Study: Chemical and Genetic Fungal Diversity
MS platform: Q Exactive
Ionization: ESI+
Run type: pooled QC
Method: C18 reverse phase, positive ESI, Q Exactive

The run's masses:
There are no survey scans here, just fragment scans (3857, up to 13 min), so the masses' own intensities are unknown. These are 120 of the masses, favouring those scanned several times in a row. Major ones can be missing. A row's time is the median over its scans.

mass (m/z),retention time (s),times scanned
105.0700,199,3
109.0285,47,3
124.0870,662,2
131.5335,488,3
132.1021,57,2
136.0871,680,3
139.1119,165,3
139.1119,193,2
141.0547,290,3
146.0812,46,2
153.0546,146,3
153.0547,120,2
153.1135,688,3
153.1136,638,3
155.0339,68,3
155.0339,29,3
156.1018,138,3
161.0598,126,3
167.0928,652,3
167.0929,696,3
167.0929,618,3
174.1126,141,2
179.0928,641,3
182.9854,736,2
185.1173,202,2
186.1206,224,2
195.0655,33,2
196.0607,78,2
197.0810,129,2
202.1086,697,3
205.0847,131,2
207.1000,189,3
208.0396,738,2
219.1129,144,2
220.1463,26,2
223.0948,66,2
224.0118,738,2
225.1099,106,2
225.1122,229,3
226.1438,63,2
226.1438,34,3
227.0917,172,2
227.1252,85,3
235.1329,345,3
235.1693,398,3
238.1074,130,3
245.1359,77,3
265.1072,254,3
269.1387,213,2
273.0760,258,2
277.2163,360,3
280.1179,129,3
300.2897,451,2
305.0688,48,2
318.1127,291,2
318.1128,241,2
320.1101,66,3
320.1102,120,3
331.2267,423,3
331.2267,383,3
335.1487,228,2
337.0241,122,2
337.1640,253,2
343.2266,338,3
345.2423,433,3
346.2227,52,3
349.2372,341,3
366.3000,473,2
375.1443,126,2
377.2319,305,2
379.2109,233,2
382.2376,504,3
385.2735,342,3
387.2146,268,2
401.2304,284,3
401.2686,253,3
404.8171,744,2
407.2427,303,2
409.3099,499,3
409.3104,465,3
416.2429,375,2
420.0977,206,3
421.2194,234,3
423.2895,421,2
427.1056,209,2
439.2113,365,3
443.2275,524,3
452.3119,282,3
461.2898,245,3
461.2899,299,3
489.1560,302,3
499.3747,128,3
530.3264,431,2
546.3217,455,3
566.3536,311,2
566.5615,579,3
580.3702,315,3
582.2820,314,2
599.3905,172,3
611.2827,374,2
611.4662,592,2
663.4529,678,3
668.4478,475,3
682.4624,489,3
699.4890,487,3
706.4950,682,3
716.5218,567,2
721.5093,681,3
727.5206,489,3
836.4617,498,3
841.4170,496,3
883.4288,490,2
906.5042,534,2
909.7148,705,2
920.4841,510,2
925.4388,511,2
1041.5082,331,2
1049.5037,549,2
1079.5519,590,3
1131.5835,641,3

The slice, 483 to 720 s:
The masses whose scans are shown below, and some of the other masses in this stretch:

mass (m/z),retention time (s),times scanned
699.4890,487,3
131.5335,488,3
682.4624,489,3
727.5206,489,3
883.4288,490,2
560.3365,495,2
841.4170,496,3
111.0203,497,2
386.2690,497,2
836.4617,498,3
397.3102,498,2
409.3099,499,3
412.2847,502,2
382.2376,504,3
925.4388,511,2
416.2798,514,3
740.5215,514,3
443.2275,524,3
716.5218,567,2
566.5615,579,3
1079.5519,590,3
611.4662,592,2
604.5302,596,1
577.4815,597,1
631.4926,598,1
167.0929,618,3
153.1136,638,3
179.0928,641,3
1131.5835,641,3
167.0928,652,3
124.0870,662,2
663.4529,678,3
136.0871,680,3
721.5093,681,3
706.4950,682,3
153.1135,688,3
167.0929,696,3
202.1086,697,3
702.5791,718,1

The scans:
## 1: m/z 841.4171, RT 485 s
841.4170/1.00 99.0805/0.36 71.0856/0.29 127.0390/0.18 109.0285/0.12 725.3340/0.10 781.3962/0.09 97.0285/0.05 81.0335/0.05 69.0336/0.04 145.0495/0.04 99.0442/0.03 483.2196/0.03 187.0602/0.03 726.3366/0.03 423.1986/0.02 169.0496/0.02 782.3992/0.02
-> Ion formula probably C40H66NaO17+.
Peak assignments: 69.0336 C4H5O+; 71.0856 C5H11+; 81.0335 C5H5O+; 97.0285 C5H5O2+; 99.0442 C5H7O2+; 99.0805 C6H11O+; 109.0285 C6H5O2+; 127.0390 C6H7O3+; 145.0495 C6H9O4+; 169.0496 C8H9O4+; 187.0602 C8H11O5+; 423.1986 C20H32NaO8+; 483.2196 C22H36NaO10+; 725.3340 C34H54NaO15+ (loss of C6H12O2); 781.3962 C38H62NaO15+ (loss of C2H4O2); 841.4170 precursor

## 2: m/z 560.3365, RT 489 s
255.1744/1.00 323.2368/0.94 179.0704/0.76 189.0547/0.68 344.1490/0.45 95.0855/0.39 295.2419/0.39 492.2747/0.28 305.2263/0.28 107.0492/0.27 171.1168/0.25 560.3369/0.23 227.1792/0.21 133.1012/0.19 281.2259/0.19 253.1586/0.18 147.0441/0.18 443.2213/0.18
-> Ion formula probably C35H46NO5+. A better scan would help confirm this.
Peak assignments: 95.0855 C7H11+; 107.0492 C7H7O+; 133.1012 C10H13+; 147.0441 C9H7O2+; 171.1168 C13H15+; 179.0704 C10H11O3+; 189.0547 C11H9O3+; 227.1792 C17H23+; 253.1586 C18H21O+; 255.1744 C18H23O+; 281.2259 C21H29+; 295.2419 C22H31+; 305.2263 C23H29+; 323.2368 C23H31O+; 344.1490 C19H22NO5+; 443.2213 C29H31O4+ (loss of C6H15NO); 492.2747 C30H38NO5+ (loss of C5H8); 560.3369 precursor

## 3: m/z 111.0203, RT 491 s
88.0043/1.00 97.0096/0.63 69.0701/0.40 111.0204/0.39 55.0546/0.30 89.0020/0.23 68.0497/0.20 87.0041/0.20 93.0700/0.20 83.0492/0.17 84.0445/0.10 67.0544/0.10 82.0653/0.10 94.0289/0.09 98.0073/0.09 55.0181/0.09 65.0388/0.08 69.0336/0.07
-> Fragments with one fitting formula: 55.0181 C3H3O+. Formula: undetermined. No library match.

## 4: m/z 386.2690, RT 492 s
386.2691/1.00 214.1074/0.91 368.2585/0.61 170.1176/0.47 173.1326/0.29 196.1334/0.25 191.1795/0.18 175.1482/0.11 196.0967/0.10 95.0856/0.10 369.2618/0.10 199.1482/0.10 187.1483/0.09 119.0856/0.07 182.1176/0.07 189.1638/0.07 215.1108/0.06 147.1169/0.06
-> C24H36NO3+; most likely C24H35NO3 as [M+H]+. No structure assigned.
Peak assignments: 95.0856 C7H11+; 119.0856 C9H11+; 147.1169 C11H15+; 170.1176 C9H16NO2+; 173.1326 C13H17+; 175.1482 C13H19+; 182.1176 C10H16NO2+; 187.1483 C14H19+ (loss of C10H17NO3); 189.1638 C14H21+ (loss of C10H15NO3); 191.1795 C14H23+ (loss of C10H13NO3); 196.0967 C10H14NO3+ (loss of C14H22); 196.1334 C11H18NO2+ (loss of C13H18O); 199.1482 C15H19+ (loss of C9H17NO3); 368.2585 C24H34NO2+ (loss of H2O); 386.2691 precursor

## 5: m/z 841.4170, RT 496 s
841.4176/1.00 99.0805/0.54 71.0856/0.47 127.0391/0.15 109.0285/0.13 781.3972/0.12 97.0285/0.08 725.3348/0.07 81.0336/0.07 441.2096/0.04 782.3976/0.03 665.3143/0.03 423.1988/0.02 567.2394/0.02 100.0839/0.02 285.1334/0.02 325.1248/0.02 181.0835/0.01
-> Ion formula probably C40H66NaO17+.
Peak assignments: 71.0856 C5H11+; 81.0336 C5H5O+; 97.0285 C5H5O2+; 99.0805 C6H11O+; 109.0285 C6H5O2+; 127.0391 C6H7O3+; 423.1988 C20H32NaO8+; 441.2096 C20H34NaO9+; 665.3143 C32H50NaO13+ (loss of C8H16O4); 725.3348 C34H54NaO15+ (loss of C6H12O2); 781.3972 C38H62NaO15+ (loss of C2H4O2); 841.4176 precursor

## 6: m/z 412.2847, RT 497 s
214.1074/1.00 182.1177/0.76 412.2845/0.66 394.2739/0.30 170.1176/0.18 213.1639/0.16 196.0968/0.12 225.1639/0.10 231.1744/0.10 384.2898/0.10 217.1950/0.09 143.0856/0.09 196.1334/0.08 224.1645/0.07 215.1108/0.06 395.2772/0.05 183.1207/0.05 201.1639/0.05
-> The ion is C26H38NO3+. Likely class: Prenol lipids.
Peak assignments: 143.0856 C11H11+; 170.1176 C9H16NO2+; 182.1177 C10H16NO2+; 196.0968 C10H14NO3+; 196.1334 C11H18NO2+; 201.1639 C15H21+; 213.1639 C16H21+ (loss of C10H17NO3); 217.1950 C16H25+ (loss of C10H13NO3); 224.1645 C13H22NO2+ (loss of C13H16O); 225.1639 C17H21+ (loss of C9H17NO3); 231.1744 C16H23O+ (loss of C10H15NO2); 384.2898 C25H38NO2+ (loss of CO); 394.2739 C26H36NO2+ (loss of H2O); 412.2845 precursor

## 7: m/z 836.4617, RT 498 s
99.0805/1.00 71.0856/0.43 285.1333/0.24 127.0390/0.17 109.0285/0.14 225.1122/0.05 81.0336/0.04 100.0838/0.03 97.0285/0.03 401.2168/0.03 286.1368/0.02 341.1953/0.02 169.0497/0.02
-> Fragments with one fitting formula: 127.0390 C6H7O3+, 109.0285 C6H5O2+, 99.0805 C6H11O+, 71.0856 C5H11+. Formula: undetermined. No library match.

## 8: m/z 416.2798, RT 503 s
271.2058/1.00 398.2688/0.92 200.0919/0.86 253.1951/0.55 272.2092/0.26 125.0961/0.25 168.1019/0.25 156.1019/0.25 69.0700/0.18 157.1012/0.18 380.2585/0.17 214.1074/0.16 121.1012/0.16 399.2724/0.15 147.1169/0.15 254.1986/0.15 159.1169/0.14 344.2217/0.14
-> C25H38NO4+; most likely C25H37NO4 as [M+H]+. No structure assigned.
Possible structures for C25H37NO4 [M+H]+ (probability): CC1CC(C)C2C(C=CC(C3(C)OC3C)C2C(=O)C2=C(O)C(C(C)C)N(C)C2=O)C1, p=0.35; other, p=0.65
Peak assignments: 69.0700 C5H9+; 121.1012 C9H13+; 125.0961 C8H13O+; 147.1169 C11H15+; 156.1019 C8H14NO2+; 157.1012 C12H13+; 159.1169 C12H15+; 168.1019 C9H14NO2+; 200.0919 C9H14NO4+; 214.1074 C10H16NO4+; 253.1951 C19H25+ (loss of C6H13NO4); 271.2058 C19H27O+ (loss of C6H11NO3); 344.2217 C21H30NO3+ (loss of C4H8O); 380.2585 C25H34NO2+ (loss of 2 H2O); 398.2688 C25H36NO3+ (loss of H2O)

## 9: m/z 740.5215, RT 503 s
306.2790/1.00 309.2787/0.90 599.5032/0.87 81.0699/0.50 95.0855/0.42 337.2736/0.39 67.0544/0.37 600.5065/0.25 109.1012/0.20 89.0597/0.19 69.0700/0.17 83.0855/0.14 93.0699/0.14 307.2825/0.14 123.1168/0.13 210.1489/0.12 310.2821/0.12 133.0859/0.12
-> Lipid: PE 36:4 (C41H74NO8P, [M+H]+). Only the total of carbons and double bonds is known.
Peak assignments: 67.0544 C5H7+; 69.0700 C5H9+; 81.0699 C6H9+; 83.0855 C6H11+; 93.0699 C7H9+; 95.0855 C7H11+; 109.1012 C8H13+; 123.1168 C9H15+; 210.1489 C12H20NO2+; 306.2790 C20H36NO+; 309.2787 C20H37O2+; 337.2736 C21H37O3+; 599.5032 C39H67O4+ (loss of C2H8NO4P)

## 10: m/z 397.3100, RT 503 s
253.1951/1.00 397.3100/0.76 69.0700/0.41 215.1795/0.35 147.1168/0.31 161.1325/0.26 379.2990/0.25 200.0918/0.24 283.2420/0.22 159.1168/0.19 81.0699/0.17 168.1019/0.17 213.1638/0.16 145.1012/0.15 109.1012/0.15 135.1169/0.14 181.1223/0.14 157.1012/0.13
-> The ion is C27H41O2+.
Peak assignments: 69.0700 C5H9+; 81.0699 C6H9+; 109.1012 C8H13+; 135.1169 C10H15+; 145.1012 C11H13+; 147.1168 C11H15+; 157.1012 C12H13+; 159.1168 C12H15+; 161.1325 C12H17+; 181.1223 C11H17O2+; 213.1638 C16H21+ (loss of C11H20O2); 215.1795 C16H23+ (loss of C11H18O2); 253.1951 C19H25+ (loss of C8H16O2); 283.2420 C21H31+ (loss of C6H10O2); 379.2990 C27H39O+ (loss of H2O); 397.3100 precursor

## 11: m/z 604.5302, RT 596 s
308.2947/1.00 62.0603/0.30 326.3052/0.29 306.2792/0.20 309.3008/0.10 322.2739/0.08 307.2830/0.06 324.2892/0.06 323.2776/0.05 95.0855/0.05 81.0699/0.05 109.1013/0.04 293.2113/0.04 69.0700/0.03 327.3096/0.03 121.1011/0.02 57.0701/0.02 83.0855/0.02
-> Level 4: C38H70NO4+.
Peak assignments: 62.0603 C2H8NO+; 81.0699 C6H9+; 95.0855 C7H11+; 306.2792 C20H36NO+; 308.2947 C20H38NO+; 322.2739 C20H36NO2+; 324.2892 C20H38NO2+; 326.3052 C20H40NO2+

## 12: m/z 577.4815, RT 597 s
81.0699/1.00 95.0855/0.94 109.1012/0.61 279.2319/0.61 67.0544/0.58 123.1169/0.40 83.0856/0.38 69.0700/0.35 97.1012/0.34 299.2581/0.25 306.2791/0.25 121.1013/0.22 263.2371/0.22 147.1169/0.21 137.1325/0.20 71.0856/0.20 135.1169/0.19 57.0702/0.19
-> Ion formula probably C36H65O5+. This ion alone may not settle the call.
Peak assignments: 57.0702 C4H9+; 67.0544 C5H7+; 69.0700 C5H9+; 71.0856 C5H11+; 81.0699 C6H9+; 83.0856 C6H11+; 95.0855 C7H11+; 97.1012 C7H13+; 109.1012 C8H13+; 121.1013 C9H13+; 123.1169 C9H15+; 135.1169 C10H15+; 137.1325 C10H17+; 147.1169 C11H15+; 263.2371 C18H31O+; 279.2319 C18H31O2+; 299.2581 C18H35O3+

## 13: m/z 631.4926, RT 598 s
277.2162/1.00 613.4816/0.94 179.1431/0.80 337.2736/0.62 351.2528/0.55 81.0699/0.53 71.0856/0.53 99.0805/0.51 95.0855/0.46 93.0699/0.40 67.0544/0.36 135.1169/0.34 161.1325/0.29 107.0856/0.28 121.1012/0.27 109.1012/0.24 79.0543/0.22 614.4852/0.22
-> The ion is C39H67O6+. Likely class: Glycerolipids.
Peak assignments: 67.0544 C5H7+; 71.0856 C5H11+; 79.0543 C6H7+; 81.0699 C6H9+; 93.0699 C7H9+; 95.0855 C7H11+; 99.0805 C6H11O+; 107.0856 C8H11+; 109.1012 C8H13+; 121.1012 C9H13+; 135.1169 C10H15+; 161.1325 C12H17+; 179.1431 C12H19O+; 277.2162 C18H29O2+; 337.2736 C21H37O3+; 351.2528 C21H35O4+; 613.4816 C39H65O5+ (loss of H2O)

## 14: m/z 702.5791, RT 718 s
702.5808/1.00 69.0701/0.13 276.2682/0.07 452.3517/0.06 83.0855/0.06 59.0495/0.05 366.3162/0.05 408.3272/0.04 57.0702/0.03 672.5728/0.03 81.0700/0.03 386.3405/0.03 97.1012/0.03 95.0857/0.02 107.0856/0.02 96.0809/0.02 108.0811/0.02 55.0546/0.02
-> Fragments with one fitting formula: 108.0811 C7H10N+, 107.0856 C8H11+, 97.1012 C7H13+, 96.0809 C6H10N+, 95.0857 C7H11+, 83.0855 C6H11+, 81.0700 C6H9+, 69.0701 C5H9+, 59.0495 C3H7O+, 57.0702 C4H9+, 55.0546 C4H7+. Formula: undetermined. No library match.

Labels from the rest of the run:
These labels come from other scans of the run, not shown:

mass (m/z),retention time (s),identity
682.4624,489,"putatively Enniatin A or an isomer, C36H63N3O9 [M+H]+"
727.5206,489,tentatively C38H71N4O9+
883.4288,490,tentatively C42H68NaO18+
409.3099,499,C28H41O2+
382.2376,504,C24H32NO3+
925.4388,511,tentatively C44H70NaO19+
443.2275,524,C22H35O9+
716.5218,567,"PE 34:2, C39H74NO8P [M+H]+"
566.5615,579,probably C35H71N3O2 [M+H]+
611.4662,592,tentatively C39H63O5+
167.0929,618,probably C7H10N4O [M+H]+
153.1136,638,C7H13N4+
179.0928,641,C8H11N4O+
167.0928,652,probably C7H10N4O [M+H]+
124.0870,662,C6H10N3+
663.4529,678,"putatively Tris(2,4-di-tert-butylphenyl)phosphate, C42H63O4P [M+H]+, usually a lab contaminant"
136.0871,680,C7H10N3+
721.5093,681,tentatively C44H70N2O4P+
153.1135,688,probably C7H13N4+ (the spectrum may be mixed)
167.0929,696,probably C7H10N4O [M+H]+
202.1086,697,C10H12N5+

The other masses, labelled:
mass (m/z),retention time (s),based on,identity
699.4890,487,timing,probably [M+NH4]+ of the molecule that gives 682.4624 (putatively Enniatin A or an isomer)
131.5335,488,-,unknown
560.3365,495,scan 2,tentatively C35H46NO5+
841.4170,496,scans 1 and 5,tentatively C40H66NaO17+
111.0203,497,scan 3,unknown
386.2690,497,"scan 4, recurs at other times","probably C24H35NO3 [M+H]+ (perhaps background, or a peak's tail)"
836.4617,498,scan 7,unknown
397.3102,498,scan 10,C27H41O2+
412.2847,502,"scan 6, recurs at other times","C26H38NO3+ (perhaps background, or a peak's tail)"
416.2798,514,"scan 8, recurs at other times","probably C25H37NO4 [M+H]+ (perhaps background, or a peak's tail)"
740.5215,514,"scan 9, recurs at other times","PE 36:4, C41H74NO8P [M+H]+ (perhaps background, or a peak's tail)"
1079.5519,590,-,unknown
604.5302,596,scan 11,C38H70NO4+
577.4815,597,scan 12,tentatively C36H65O5+
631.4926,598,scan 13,C39H67O6+
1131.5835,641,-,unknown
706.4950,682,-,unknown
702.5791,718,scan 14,unknown

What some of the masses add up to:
- At 489 s, 2 masses probably come from one molecule, putatively Enniatin A or an isomer (C36H63N3O9): 682.4624 [M+H]+ and 699.4890 [M+NH4]+.